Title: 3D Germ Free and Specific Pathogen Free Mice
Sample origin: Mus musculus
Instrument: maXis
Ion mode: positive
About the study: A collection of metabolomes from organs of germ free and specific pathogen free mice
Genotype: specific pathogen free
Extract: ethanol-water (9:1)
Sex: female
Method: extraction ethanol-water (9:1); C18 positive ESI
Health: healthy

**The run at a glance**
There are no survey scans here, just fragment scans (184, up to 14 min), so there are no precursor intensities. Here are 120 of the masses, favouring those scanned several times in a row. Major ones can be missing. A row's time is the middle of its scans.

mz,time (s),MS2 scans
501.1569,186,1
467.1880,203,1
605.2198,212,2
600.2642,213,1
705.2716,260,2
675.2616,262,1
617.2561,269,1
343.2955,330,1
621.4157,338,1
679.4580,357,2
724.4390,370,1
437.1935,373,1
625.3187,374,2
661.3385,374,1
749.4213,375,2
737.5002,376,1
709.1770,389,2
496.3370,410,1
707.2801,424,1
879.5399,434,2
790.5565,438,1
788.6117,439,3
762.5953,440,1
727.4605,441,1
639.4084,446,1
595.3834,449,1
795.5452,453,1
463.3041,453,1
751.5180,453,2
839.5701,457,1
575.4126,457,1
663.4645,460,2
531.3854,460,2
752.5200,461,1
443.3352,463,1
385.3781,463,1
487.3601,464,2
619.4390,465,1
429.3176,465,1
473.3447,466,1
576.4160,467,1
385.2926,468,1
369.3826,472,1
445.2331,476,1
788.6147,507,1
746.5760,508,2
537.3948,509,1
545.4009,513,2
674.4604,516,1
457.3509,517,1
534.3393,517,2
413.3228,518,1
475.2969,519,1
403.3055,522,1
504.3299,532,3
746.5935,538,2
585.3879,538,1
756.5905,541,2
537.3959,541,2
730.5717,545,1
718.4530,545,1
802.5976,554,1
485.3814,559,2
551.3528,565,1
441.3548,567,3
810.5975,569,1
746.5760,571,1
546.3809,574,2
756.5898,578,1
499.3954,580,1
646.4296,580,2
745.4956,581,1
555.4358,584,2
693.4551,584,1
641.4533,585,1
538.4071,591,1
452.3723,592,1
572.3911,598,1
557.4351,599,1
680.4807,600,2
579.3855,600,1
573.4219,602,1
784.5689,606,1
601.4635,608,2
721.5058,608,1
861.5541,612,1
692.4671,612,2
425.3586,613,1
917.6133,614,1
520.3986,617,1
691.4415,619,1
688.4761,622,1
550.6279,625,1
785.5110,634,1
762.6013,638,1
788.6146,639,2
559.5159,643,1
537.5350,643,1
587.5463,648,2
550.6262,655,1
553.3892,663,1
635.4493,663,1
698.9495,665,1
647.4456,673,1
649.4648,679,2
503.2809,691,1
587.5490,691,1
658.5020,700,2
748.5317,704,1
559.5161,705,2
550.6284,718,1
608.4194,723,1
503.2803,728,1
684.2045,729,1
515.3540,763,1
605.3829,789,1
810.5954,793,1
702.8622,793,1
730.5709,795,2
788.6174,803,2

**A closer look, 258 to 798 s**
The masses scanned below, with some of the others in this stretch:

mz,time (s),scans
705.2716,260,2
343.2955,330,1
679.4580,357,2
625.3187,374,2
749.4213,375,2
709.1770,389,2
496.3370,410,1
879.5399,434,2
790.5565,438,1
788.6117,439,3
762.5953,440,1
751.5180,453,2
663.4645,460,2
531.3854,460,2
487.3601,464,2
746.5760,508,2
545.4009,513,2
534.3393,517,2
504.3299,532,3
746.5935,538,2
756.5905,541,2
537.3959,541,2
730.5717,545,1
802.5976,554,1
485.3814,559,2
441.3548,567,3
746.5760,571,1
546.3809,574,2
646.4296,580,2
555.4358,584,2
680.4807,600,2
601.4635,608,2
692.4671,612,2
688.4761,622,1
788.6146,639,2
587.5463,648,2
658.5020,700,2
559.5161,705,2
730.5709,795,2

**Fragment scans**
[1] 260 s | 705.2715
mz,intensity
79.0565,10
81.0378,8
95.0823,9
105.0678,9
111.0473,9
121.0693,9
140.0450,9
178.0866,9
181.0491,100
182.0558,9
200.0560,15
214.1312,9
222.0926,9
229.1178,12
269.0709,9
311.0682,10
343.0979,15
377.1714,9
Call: Low-mass fragments fit 140.0450 C5H6N3O2+. Formula: undetermined. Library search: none.

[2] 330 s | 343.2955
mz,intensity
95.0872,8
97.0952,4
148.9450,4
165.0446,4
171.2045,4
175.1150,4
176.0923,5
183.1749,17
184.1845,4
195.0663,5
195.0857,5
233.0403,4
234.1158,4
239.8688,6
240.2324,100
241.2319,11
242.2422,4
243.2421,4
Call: The ion is C19H39N2O3+. Likely class: Carboxylic acids and derivatives.
Assigned peaks:
183.1749 = C12H23O+
240.2324 = C15H30NO+

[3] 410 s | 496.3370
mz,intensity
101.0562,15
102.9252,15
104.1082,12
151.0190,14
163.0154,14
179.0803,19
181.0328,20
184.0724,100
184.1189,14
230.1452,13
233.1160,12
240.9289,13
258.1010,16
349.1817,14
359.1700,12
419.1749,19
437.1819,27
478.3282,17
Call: LPC 16:0, C24H50NO7P, [M+H]+; lysophosphatidylcholine by its class-specific fragments.
Assigned peaks:
163.0154 = C5H8O4P+
184.0724 = C5H15NO4P+
233.1160 = C14H17O3+
258.1010 = C12H19O4P+•
478.3282 = C24H49NO6P+

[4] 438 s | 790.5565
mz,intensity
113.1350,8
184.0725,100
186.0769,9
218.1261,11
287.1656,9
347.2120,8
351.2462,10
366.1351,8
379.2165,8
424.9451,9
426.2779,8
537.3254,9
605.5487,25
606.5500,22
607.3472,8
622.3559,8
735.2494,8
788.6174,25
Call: Probably PS 36:1, C42H80NO10P, as [M+H]+.
Assigned peaks:
184.0725 = C5H15NO4P+
287.1656 = C18H23O3+
605.5487 = C39H73O4+

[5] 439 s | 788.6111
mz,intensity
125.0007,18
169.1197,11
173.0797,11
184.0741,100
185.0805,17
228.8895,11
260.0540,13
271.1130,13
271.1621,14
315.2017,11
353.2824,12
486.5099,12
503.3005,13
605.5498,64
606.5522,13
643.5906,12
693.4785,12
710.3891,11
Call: Fragments are those of a phosphatidylcholine. Mass fits PC 36:1, C44H86NO8P, as [M+H]+.
Assigned peaks:
125.0007 = C2H6O4P+
184.0741 = C5H15NO4P+
185.0805 = C9H13O4+
503.3005 = C25H46NO7P+•
605.5498 = C39H73O4+

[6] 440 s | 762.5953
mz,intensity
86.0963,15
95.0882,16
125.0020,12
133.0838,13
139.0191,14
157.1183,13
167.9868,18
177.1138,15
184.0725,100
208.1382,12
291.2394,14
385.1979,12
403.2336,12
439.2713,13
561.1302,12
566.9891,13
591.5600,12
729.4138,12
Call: Fragments are those of a phosphatidylcholine. Mass fits PC 34:0, C42H84NO8P, as [M+H]+.
Assigned peaks:
86.0963 = C5H12N+
184.0725 = C5H15NO4P+
385.1979 = C16H34O8P+

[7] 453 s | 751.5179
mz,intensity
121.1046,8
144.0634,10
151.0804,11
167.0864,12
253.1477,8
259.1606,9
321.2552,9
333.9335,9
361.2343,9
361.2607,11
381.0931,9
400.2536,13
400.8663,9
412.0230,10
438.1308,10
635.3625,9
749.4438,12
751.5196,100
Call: Ion formula probably C37H76NaO13+. This ion alone may not settle the call.

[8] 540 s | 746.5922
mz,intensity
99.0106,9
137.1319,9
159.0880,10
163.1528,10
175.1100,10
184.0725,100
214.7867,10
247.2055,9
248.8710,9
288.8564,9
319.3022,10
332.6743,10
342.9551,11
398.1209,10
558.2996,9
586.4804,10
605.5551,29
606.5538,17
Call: Low-mass fragments fit 137.1319 C10H17+. Formula: undetermined. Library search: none.

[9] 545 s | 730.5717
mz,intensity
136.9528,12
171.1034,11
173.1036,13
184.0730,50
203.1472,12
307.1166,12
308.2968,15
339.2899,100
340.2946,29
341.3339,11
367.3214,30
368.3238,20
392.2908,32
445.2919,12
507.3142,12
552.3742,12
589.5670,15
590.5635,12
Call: The ion is C41H81NO7P+. Likely class: Glycerophospholipids.
Assigned peaks:
171.1034 = C12H13N+•
184.0730 = C5H15NO4P+
339.2899 = C21H39O3+
367.3214 = C23H43O3+
392.2908 = C20H43NO4P+
589.5670 = C36H78O3P+
590.5635 = C35H77NO3P+

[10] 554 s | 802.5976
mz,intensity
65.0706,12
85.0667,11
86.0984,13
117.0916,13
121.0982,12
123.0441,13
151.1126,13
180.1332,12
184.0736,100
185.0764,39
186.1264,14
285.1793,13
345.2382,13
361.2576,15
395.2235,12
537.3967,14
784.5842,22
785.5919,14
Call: Probably PC 36:2;O, C44H84NO9P, as [M+H]+. A better scan would help confirm this.
Assigned peaks:
117.0916 = C6H13O2+
123.0441 = C7H7O2+
151.1126 = C10H15O+
184.0736 = C5H15NO4P+
361.2576 = C19H37O6+
395.2235 = C25H31O4+
784.5842 = C44H83NO8P+
785.5919 = C44H84NO8P+•

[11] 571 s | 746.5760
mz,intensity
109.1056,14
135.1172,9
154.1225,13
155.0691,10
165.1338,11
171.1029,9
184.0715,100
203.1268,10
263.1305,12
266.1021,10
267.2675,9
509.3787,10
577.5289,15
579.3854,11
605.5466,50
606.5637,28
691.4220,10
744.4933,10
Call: Low-mass fragments fit 135.1172 C10H15+. Formula: undetermined. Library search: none.

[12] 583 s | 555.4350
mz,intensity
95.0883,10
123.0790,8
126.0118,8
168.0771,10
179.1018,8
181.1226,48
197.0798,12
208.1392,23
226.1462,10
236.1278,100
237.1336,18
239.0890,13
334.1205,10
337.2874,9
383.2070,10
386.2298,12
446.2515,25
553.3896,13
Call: Formula: undetermined. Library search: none.

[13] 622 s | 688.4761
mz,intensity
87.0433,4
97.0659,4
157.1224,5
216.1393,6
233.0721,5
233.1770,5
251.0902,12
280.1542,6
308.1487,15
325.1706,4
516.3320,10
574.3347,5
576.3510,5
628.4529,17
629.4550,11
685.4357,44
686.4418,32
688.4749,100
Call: Losses from the precursor: C2H4O2 to 628.4529. Low-mass fragments fit 87.0433 C4H7O2+. Formula: undetermined. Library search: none.

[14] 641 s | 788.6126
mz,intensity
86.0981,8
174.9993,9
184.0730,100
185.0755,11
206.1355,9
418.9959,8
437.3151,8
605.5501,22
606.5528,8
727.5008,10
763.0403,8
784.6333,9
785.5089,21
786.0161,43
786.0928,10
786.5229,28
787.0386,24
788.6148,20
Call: Ion C44H87NO8P+, likely [M+H]+ of C44H86NO8P; structure open.

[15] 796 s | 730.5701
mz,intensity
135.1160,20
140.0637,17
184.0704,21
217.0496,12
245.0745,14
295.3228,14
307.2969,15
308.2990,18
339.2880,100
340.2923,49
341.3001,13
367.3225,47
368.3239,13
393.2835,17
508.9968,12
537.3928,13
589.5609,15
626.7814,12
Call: Ion C41H81NO7P+, likely [M+H]+ of C41H80NO7P; structure open.

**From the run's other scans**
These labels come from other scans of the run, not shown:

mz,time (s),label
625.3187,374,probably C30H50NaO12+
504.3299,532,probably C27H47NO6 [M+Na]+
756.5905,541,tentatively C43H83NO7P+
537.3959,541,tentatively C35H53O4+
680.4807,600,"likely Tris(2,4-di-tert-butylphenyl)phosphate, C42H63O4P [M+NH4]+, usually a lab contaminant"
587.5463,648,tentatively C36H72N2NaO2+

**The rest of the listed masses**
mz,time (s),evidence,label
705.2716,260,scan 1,unassigned
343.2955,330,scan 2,C19H39N2O3+
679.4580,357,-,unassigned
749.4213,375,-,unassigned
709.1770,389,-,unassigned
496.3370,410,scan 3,"LPC 16:0, C24H50NO7P [M+H]+"
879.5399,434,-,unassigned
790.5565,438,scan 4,"likely PS 36:1, C42H80NO10P [M+H]+"
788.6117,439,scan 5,"PC 36:1, C44H86NO8P [M+H]+"
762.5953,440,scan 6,"PC 34:0, C42H84NO8P [M+H]+"
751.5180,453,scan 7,tentatively C37H76NaO13+
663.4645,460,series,"probably a PEG-type polymer or detergent, in a series 44.026 Da apart in neutral mass"
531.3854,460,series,"probably a PEG-type polymer or detergent, in a series 44.026 Da apart in neutral mass"
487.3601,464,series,"probably a PEG-type polymer or detergent, in a series 44.026 Da apart in neutral mass"
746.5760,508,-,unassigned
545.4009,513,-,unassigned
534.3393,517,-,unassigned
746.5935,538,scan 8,unassigned
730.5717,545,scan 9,C41H81NO7P+
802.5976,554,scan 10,"likely PC 36:2;O, C44H84NO9P [M+H]+"
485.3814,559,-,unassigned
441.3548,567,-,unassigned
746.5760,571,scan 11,unassigned
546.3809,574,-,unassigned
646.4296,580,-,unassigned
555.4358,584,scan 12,unassigned
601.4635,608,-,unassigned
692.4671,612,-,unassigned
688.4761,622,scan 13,unassigned
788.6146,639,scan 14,probably C44H86NO8P [M+H]+
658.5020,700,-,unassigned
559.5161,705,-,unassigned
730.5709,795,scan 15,probably C41H80NO7P [M+H]+